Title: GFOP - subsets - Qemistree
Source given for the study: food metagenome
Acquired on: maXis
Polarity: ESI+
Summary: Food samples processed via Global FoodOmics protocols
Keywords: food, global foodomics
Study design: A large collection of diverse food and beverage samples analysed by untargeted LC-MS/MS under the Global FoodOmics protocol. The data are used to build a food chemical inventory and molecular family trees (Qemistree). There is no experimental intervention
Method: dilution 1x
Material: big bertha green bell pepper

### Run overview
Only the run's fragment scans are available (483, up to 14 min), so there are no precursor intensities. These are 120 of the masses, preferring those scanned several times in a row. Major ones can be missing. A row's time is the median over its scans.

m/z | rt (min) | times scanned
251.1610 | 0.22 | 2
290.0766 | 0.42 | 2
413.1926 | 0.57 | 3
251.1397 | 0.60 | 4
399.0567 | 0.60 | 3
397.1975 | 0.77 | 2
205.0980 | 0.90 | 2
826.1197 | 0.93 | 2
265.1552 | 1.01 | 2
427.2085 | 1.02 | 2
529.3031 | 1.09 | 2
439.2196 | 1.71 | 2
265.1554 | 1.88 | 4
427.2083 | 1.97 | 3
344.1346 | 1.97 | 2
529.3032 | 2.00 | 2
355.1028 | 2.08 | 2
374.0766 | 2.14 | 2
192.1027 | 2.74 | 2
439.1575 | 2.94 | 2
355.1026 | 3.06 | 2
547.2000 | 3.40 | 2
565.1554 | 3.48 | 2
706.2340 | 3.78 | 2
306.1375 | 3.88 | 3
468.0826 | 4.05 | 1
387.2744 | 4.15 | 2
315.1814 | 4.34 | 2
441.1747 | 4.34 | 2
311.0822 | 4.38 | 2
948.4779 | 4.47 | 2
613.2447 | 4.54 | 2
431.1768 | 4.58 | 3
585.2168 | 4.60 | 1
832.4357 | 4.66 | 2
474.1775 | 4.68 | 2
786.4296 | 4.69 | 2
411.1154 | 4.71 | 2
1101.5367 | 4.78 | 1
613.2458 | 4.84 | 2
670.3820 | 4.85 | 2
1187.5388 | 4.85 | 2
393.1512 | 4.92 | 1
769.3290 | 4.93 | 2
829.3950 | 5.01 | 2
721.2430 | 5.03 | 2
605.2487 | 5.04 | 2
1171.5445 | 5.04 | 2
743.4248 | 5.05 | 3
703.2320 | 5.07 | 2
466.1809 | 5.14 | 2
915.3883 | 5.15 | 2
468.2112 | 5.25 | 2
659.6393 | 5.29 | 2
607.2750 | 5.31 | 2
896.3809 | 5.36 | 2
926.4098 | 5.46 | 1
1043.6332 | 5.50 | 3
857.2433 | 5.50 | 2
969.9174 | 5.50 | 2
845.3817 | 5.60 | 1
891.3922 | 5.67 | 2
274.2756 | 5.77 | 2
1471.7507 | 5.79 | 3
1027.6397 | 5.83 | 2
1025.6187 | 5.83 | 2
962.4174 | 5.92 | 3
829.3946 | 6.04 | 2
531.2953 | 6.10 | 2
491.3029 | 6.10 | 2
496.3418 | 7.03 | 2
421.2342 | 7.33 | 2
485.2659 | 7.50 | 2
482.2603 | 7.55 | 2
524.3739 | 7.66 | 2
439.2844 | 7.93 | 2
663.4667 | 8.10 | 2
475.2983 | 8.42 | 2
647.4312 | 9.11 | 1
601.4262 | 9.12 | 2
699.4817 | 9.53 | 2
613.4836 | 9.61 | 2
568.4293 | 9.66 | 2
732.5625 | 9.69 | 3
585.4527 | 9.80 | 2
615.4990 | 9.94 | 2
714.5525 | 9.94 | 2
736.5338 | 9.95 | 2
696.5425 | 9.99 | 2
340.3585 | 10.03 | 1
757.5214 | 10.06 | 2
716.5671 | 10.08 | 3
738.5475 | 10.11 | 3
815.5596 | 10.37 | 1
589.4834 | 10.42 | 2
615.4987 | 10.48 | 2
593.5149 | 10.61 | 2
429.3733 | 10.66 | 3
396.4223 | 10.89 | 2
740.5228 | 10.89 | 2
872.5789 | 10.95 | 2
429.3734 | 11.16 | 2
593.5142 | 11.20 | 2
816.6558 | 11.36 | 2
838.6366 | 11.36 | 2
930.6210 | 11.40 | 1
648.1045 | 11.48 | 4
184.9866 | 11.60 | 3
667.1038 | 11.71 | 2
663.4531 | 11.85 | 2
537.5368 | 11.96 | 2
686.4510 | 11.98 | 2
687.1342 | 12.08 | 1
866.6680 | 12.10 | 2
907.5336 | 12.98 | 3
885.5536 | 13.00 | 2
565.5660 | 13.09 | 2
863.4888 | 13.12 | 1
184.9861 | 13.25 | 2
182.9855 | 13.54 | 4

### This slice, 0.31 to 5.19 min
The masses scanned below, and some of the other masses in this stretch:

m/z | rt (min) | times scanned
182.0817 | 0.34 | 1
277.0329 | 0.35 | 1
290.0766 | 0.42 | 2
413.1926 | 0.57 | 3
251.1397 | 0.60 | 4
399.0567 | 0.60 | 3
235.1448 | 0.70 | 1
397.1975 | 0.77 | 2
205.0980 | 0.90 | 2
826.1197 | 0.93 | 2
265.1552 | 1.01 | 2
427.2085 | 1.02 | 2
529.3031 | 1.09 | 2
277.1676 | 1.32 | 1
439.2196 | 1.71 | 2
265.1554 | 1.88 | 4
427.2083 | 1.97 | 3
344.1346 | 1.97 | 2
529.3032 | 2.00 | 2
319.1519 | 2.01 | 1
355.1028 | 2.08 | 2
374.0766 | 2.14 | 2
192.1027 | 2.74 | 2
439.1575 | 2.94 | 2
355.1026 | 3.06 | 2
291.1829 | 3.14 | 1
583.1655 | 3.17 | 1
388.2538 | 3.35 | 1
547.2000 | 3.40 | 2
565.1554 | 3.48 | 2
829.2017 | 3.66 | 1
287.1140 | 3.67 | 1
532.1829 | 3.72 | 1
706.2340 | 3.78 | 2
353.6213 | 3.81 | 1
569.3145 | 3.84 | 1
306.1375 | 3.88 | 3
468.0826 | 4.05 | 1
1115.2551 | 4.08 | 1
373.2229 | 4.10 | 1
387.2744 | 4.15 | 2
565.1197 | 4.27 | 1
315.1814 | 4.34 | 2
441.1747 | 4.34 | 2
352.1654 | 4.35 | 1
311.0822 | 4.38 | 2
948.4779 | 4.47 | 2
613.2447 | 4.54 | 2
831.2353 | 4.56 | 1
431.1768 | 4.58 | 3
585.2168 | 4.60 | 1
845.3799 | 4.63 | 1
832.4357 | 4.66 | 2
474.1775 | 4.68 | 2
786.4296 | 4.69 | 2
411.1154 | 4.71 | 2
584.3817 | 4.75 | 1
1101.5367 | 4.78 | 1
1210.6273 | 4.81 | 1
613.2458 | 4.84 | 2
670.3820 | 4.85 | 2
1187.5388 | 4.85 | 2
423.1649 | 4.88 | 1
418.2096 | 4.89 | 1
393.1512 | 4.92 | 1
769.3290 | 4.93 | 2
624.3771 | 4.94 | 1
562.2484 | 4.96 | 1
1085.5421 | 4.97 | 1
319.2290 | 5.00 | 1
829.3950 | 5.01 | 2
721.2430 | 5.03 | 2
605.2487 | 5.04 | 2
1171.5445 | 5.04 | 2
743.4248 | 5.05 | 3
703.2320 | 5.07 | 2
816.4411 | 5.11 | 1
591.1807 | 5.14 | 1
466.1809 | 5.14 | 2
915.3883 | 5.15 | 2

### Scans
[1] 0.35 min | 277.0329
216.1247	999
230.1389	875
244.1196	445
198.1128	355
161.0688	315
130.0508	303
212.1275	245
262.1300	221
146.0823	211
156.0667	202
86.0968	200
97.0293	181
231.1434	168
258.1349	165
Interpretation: Fragments with one fitting formula: 130.0508 C5H8NO3+, 97.0293 C5H5O2+. No formula scored well. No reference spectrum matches.

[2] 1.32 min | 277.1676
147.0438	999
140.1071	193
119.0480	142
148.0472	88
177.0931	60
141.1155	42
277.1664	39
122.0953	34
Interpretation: [M+H]+ of C14H20N4O2, probably Coumaroyl agmatine, NC(N)=NCCCCNC(=O)C=Cc1ccc(O)cc1. Estimated probability 0.81. Class: Cinnamic acids and derivatives.
Structure candidates for C14H20N4O2 [M+H]+, most likely first: Coumaroyl agmatine, NC(N)=NCCCCNC(=O)C=Cc1ccc(O)cc1: 81%; other: 19%

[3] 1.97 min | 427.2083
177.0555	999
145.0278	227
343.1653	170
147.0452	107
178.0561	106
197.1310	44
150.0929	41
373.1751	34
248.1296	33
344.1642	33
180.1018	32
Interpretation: C20H31N2O8+; most likely C20H30N2O8 as [M+H]+. No structure assigned. A better scan would help confirm this. Estimated probability 0.89.
Structure candidates for C20H30N2O8 [M+H]+, most likely first: COc1cc(C=CC(=O)NCCCCNCC(=O)C(O)C(O)C(O)CO)ccc1O (in silico): 17%; other: 83%

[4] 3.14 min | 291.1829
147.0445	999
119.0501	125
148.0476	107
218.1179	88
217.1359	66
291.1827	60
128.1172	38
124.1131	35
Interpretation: Assigned ions: 218.1179 C13H16NO2+, 147.0445 C9H7O2+, 119.0501 C8H7O+. C15H23N4O2+; most likely C15H22N4O2 as [M+H]+. No structure assigned. Estimated probability 0.96.
Structure candidates for C15H22N4O2 [M+H]+, most likely first: N=C(N)NCCCCCNC(=O)C=Cc1ccc(O)cc1 (in silico): 12%; CN=C(N)NCCCCNC(=O)C=Cc1ccc(O)cc1 (in silico): 6%; other: 82%

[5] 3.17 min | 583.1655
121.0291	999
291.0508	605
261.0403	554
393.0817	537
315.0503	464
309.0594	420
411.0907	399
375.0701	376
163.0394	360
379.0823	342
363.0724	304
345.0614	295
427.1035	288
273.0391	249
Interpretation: C26H31O15+; most likely C26H30O15 as [M+H]+. No structure assigned. Estimated probability 0.97.
Structure candidates for C26H30O15 [M+H]+, most likely first: O=C(CC(=O)c1c(O)c(C2OCC(O)C(O)C2O)c(O)c(C2OC(CO)C(O)C(O)C2O)c1O)c1ccc(O)cc1: 12%; other: 88%

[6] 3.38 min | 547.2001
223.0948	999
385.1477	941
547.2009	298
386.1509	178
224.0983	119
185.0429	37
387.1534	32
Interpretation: C22H36NaO14+; most likely C22H36O14 as [M+Na]+. No structure assigned. Estimated probability 0.98.

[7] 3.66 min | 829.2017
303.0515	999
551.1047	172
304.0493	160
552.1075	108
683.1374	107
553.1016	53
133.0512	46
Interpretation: Assigned ions: 553.1016 C20H25O18+, 551.1047 C24H23O15+, 303.0515 C15H11O7+. C35H41O23+; most likely C35H40O23 as [M+H]+. No structure assigned. Estimated probability 0.92.

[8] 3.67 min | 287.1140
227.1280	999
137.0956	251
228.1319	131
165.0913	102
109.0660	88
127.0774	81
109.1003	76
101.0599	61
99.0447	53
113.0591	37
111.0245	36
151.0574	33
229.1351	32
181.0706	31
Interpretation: Best ion formula, uncertain: C13H19O7+. Estimated probability 0.66.

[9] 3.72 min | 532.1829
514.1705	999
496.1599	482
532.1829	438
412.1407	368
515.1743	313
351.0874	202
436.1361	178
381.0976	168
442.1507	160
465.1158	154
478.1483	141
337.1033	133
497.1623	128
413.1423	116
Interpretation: Fragments: 514.1705 C26H28NO10+, 496.1599 C26H26NO9+, 442.1507 C23H24NO8+, 412.1407 C22H22NO7+, 381.0976 C21H17O7+, 351.0874 C20H15O6+. C26H30NO11+; most likely C26H29NO11 as [M+H]+. No structure assigned. Estimated probability 0.96.

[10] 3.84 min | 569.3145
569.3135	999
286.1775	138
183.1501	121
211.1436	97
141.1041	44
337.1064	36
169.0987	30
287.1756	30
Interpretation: Best ion formula, uncertain: C24H50NaO13+. Another ion of the same compound would help confirm this.

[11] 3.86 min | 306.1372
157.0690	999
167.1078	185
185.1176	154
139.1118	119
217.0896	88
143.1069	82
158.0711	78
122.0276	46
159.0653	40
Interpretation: The ion is C13H24NO5S+. Estimated probability 0.93.

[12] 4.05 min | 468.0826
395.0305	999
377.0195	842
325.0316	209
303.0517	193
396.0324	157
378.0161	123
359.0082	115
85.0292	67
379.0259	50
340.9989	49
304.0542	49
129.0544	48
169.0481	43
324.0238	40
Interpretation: Neutral losses: C3H9NO2 to 377.0195. Fragments with one fitting formula: 85.0292 C4H5O2+. No formula scored well. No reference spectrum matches.

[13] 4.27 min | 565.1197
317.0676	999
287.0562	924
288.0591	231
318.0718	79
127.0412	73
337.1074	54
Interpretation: Assigned product ions: 317.0676 C16H13O7+, 287.0562 C15H11O6+. The ion is C25H25O15+. Estimated probability 0.96.
Structure candidates for C25H24O15 [M+H]+, most likely first: COc1c(-c2ccc(O)c(O)c2)oc2cc(OC3OC(COC(=O)CC(=O)O)C(O)C(O)C3O)cc(O)c2c1=O: 9%; Isorhamnetin 3-(6''-malonylglucoside), COc1cc(-c2oc3cc(O)cc(O)c3c(=O)c2OC2OC(COC(=O)CC(=O)O)C(O)C(O)C2O)ccc1O: 8%; O=C(O)CC(=O)OCC1OC(Oc2c(-c3ccc(O)c(O)c3)oc3cc(CO)cc(O)c3c2=O)C(O)C(O)C1O (in silico): 4%; other: 79%

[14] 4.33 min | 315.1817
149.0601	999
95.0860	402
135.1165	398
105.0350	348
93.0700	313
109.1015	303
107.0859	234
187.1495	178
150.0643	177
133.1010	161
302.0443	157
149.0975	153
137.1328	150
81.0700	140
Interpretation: Neutral losses: C6H12O6 to 135.1165. Fragments with one fitting formula: 135.1165 C10H15+, 109.1015 C8H13+, 107.0859 C8H11+, 95.0860 C7H11+, 93.0700 C7H9+. Tentative formulas, best first: C16H27O6+, score 0.37. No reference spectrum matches.

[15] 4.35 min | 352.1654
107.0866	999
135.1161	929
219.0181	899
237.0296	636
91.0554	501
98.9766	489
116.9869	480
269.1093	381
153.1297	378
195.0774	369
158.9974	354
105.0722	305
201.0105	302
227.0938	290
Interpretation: Fragments with one fitting formula: 107.0866 C8H11+, 91.0554 C7H7+. No formula scored well. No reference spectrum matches.

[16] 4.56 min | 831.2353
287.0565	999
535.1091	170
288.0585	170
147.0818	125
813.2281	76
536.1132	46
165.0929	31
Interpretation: Best ion formula, uncertain: C39H43O20+. Estimated probability 0.56.

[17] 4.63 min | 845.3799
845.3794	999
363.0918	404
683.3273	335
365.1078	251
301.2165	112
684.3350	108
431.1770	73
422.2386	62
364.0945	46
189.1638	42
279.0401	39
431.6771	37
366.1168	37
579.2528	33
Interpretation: Fragments: 579.2528 C22H43O17+, 189.1638 C14H21+. C38H62NaO19+; most likely C38H62O19 as [M+Na]+. No structure assigned. Estimated probability 0.90.

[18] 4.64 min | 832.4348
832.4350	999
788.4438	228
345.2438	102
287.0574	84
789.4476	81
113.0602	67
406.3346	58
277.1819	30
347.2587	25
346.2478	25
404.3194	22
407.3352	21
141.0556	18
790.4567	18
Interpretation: Neutral losses: CO2 to 788.4438. Fragments with one fitting formula: 141.0556 C7H9O3+. No formula scored well. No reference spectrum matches.

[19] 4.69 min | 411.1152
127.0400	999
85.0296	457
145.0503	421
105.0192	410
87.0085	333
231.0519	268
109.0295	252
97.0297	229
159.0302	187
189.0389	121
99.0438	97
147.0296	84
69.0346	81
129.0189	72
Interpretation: Assigned ions: 145.0503 C6H9O4+, 127.0400 C6H7O3+, 105.0192 C3H5O4+, 85.0296 C4H5O2+. Best ion formula, uncertain: C15H23O13+. Estimated probability 0.80.
Structure candidates for C15H24O14 [M+H-H2O]+, most likely first: O=C(O)CC(=O)OCC1OC(OC2C(CO)OC(O)C(O)C2O)C(O)C(O)C1O (in silico): 11%; O=C(O)CC(=O)OCC1OC(OCC2OC(O)C(O)C(O)C2O)C(O)C(O)C1O (in silico): 6%; other: 83%

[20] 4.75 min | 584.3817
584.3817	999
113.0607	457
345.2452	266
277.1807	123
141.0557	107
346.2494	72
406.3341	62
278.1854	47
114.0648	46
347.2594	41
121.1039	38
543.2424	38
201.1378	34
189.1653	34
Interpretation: Fragments with one fitting formula: 141.0557 C7H9O3+, 113.0607 C6H9O2+. No formula scored well. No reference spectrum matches.

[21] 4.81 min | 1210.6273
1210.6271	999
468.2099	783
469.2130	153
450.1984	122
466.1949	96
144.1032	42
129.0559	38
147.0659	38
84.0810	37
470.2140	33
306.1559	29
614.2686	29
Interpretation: Fragments: 468.2099 C19H34NO12+, 466.1949 C19H32NO12+, 450.1984 C19H32NO11+, 144.1032 C7H14NO2+. Best ion formula, uncertain: C57H96NO26+. Estimated probability 0.54.

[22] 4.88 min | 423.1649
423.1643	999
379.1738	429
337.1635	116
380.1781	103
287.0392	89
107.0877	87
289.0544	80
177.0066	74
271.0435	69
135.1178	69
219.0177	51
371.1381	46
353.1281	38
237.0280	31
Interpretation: Neutral losses: CO2 to 379.1738, C3H2O3 to 337.1635. Best ion formula, uncertain: C19H28NaO9+. Another ion of the same compound would help confirm this. Estimated probability 0.72.

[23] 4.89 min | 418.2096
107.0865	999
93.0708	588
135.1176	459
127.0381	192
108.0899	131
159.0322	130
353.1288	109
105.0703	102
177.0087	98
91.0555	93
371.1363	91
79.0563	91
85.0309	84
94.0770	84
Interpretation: Fragments: 107.0865 C8H11+, 93.0708 C7H9+. C19H32NO9+; most likely C19H28O9 as [M+NH4]+. No structure assigned. Estimated probability 0.95.

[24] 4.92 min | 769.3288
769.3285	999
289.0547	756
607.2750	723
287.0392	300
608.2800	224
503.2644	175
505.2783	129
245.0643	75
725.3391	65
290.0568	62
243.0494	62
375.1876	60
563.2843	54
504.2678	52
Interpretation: Fragment formulas: 725.3391 C34H54NaO15+, 375.1876 C14H31O11+, 245.0643 C8H14NaO7+. C35H54NaO17+; most likely C35H54O17 as [M+Na]+. No structure assigned. Estimated probability 0.90.

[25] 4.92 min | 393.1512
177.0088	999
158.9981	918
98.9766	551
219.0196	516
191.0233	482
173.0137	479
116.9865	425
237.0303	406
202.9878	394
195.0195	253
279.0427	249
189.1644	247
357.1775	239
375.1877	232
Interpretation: No formula scored well. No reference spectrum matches.

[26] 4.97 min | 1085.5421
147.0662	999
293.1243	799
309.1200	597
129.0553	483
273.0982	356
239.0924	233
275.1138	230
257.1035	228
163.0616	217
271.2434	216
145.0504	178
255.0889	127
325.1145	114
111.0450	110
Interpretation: Capsianoside ii, C50H84O25, [M+H]+, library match (level 2). SMILES C=CC(C)(CCC=C(C)CCC=C(C)CCC=C(C)COC1OC(C)C(O)C(OC2OC(COC3OC(C)C(O)C(O)C3O)C(O)C(O)C2O)C1O)OC1OC(CO)C(O)C(O)C1OC1OC(CO)C(O)C(O)C1O Stereochemistry is not determined.

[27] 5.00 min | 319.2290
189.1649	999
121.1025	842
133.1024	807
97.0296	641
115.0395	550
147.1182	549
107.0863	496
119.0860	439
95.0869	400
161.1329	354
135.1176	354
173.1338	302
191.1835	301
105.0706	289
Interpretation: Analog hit: Obeticholic acid | CCC1C(O)C2C3CCC(C(C)CCC(=O)O)C3(C)CCC2C2(C)CCC(O)CC12 | [M+H-H2O]+ | delta -84.0939 | -C6H12. 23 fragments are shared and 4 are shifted. Ion formula C20H31O3+. The link is tentative.

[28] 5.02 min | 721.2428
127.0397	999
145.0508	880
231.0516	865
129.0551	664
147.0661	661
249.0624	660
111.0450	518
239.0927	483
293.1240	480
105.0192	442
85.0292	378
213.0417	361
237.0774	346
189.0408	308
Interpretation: Peaks explained: 249.0624 C9H13O8+, 231.0516 C9H11O7+, 147.0661 C6H11O4+, 145.0508 C6H9O4+, 129.0551 C6H9O3+, 127.0397 C6H7O3+. C27H45O22+; most likely C27H44O22 as [M+H]+. No structure assigned. Estimated probability 0.92.

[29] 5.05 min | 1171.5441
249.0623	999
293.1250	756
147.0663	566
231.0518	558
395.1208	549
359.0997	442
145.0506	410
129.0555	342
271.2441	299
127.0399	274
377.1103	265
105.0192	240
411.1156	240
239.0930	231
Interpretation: Assigned product ions: 293.1250 C12H21O8+, 249.0623 C9H13O8+, 147.0663 C6H11O4+. The ion is C53H87O28+. Estimated probability 0.91.

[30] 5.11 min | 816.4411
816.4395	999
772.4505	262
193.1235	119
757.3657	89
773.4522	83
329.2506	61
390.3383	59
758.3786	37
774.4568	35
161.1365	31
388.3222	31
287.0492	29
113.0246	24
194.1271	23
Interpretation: Neutral losses: CO2 to 772.4505, C3H9N to 757.3657. Fragments with one fitting formula: 113.0246 C5H5O3+. No formula scored well. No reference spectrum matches.

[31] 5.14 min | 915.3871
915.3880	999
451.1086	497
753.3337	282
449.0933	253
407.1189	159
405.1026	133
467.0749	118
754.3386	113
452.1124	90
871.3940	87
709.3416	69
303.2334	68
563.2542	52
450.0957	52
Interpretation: Neutral losses: CO2 to 871.3940, C6H10O5 to 753.3337. No formula scored well. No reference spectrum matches.

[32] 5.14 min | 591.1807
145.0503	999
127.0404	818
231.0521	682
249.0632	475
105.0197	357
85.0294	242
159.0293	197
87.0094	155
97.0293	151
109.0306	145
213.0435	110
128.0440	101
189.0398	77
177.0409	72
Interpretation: C21H35O19+; most likely C21H34O19 as [M+H]+. No structure assigned. Estimated probability 0.93.

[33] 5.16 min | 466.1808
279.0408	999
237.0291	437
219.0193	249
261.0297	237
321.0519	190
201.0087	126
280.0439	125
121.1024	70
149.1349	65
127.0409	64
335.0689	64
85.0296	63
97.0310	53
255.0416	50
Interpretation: Fragments with one fitting formula: 121.1024 C9H13+, 85.0296 C4H5O2+. No formula scored well. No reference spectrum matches.

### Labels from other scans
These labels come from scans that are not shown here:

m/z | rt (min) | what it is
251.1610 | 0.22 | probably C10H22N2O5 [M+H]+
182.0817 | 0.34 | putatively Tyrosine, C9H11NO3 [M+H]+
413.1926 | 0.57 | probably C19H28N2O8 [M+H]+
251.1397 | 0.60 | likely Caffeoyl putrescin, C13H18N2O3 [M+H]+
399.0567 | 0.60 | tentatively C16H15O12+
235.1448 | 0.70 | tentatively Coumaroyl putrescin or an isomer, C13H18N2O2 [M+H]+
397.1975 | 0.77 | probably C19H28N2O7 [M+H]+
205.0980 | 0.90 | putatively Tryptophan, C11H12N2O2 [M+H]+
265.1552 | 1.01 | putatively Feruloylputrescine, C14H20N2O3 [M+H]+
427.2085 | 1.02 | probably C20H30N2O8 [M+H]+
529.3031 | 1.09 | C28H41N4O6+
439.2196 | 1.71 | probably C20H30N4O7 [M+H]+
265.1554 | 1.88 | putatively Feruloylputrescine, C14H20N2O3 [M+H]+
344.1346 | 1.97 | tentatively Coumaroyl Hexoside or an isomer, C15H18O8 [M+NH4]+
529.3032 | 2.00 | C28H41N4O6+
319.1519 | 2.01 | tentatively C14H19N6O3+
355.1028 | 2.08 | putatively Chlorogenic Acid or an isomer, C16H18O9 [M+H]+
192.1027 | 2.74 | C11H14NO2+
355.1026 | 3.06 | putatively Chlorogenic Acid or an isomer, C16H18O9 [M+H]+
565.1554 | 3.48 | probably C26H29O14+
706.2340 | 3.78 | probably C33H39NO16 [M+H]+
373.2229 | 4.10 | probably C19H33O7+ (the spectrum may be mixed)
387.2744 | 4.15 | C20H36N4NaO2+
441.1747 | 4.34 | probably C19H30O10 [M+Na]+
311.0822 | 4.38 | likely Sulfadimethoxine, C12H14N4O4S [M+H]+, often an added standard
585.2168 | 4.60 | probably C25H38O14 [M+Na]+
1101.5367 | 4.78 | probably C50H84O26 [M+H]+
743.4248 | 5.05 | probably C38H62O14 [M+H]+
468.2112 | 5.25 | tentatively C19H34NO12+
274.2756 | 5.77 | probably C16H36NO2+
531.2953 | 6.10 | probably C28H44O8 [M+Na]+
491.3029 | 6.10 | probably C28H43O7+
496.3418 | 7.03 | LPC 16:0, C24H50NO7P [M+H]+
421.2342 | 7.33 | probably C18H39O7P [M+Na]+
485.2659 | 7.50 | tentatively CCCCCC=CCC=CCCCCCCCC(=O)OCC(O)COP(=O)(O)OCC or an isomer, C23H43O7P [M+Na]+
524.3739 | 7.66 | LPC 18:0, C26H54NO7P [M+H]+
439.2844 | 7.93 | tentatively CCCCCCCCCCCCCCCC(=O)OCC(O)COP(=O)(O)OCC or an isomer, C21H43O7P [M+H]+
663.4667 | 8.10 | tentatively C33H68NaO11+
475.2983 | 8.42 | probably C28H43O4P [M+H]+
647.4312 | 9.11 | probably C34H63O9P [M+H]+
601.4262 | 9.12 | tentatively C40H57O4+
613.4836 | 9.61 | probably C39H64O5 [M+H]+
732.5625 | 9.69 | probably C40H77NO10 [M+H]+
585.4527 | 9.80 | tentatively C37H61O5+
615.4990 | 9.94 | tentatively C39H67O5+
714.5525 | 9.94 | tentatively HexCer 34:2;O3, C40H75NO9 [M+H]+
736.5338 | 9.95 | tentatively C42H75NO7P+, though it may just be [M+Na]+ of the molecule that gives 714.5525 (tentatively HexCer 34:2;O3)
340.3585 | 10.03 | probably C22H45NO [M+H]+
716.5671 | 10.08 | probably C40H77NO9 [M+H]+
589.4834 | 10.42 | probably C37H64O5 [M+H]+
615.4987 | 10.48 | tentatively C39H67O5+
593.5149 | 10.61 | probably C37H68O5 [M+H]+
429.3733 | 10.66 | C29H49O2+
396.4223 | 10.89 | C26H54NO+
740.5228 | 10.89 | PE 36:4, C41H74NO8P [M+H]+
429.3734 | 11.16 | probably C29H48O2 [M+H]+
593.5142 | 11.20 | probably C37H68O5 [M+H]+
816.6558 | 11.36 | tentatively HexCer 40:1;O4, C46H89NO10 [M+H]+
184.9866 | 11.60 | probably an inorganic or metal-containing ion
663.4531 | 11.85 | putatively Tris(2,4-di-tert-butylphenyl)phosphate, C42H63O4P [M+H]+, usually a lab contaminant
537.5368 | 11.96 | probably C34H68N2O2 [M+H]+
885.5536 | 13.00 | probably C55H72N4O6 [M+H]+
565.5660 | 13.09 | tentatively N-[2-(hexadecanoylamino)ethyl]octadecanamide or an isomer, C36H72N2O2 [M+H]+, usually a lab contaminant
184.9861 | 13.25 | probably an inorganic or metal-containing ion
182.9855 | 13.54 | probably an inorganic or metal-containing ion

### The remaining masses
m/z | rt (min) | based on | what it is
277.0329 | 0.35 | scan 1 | unknown
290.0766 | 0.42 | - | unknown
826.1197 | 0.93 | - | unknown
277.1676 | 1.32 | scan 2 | likely Coumaroyl agmatine, C14H20N4O2 [M+H]+
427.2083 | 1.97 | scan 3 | probably C20H30N2O8 [M+H]+
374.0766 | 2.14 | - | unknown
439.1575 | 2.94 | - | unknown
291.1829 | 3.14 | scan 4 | probably C15H22N4O2 [M+H]+
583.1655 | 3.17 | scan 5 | probably C26H30O15 [M+H]+
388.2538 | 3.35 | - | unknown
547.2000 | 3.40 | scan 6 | probably C22H36O14 [M+Na]+
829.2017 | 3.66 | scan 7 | probably C35H40O23 [M+H]+
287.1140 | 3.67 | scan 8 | tentatively C13H19O7+
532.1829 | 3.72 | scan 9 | probably C26H29NO11 [M+H]+
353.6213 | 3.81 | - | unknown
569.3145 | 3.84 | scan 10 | tentatively C24H50NaO13+
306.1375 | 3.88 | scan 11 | C13H24NO5S+
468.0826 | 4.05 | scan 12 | unknown
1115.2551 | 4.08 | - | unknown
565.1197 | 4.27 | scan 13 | C25H25O15+
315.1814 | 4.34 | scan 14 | unknown
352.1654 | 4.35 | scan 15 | unknown
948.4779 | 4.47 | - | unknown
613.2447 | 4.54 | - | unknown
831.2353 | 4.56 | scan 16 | tentatively C39H43O20+
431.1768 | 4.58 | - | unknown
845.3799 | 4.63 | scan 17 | probably C38H62O19 [M+Na]+
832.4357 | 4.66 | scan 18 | unknown
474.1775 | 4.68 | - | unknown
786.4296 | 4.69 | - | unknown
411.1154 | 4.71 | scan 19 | tentatively C15H23O13+
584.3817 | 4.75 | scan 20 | unknown
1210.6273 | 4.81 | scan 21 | tentatively C57H96NO26+
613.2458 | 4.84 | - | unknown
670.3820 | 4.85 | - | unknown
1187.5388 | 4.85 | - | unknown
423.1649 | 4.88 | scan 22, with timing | probably [M+Na]+ of the molecule that gives 418.2096 (C19H28O9)
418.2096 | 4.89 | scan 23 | probably C19H28O9 [M+NH4]+
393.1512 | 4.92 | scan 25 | unknown
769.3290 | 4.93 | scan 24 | probably C35H54O17 [M+Na]+
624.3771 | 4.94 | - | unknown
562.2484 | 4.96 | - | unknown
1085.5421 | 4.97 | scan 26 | putatively Capsianoside ii or an isomer, C50H84O25 [M+H]+
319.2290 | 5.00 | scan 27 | C20H31O3+
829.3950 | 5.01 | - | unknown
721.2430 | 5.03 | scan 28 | probably C27H44O22 [M+H]+
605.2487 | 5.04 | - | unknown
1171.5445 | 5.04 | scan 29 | C53H87O28+
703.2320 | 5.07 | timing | probably [M+H-H2O]+ of the molecule that gives 721.2430 (C27H44O22)
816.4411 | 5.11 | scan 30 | unknown
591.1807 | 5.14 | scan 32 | probably C21H34O19 [M+H]+
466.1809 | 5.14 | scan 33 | unknown
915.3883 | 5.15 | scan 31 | unknown
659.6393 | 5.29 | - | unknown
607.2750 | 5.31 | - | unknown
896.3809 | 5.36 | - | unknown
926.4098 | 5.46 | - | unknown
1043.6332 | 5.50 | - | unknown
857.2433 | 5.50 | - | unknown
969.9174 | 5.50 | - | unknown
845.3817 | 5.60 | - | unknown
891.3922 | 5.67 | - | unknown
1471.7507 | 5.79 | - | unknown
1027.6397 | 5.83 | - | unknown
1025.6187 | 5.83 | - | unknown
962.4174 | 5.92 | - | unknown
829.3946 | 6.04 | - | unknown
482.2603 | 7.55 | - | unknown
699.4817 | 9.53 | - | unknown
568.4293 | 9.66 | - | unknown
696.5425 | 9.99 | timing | probably [M+H-H2O]+ of the molecule that gives 714.5525 (tentatively HexCer 34:2;O3)
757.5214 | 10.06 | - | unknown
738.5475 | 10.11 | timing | probably [M+Na]+ of the molecule that gives 716.5671 (C40H77NO9)
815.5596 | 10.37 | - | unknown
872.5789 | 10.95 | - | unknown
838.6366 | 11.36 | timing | probably [M+Na]+ of the molecule that gives 816.6558 (tentatively HexCer 40:1;O4)
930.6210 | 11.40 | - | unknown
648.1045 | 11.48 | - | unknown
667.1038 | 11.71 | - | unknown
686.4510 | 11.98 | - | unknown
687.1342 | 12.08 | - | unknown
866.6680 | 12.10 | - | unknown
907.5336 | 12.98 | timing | probably [M+Na]+ of the molecule that gives 885.5536 (C55H72N4O6)
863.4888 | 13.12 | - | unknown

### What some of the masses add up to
- At 4.89 min, 2 masses probably come from one molecule, C19H28O9: 418.2096 [M+NH4]+ and 423.1649 [M+Na]+.
- At 5.03 min, 2 masses probably come from one molecule, C27H44O22: 721.2430 [M+H]+ and 703.2320 [M+H-H2O]+.
- At 9.94 min, 2 masses probably come from one molecule, tentatively HexCer 34:2;O3 (C40H75NO9): 714.5525 [M+H]+ and 696.5425 [M+H-H2O]+.
- At 10.08 min, 2 masses probably come from one molecule, C40H77NO9: 716.5671 [M+H]+ and 738.5475 [M+Na]+.
- At 11.36 min, 2 masses probably come from one molecule, tentatively HexCer 40:1;O4 (C46H89NO10): 816.6558 [M+H]+ and 838.6366 [M+Na]+.
- At 13.00 min, 2 masses probably come from one molecule, C55H72N4O6: 885.5536 [M+H]+ and 907.5336 [M+Na]+.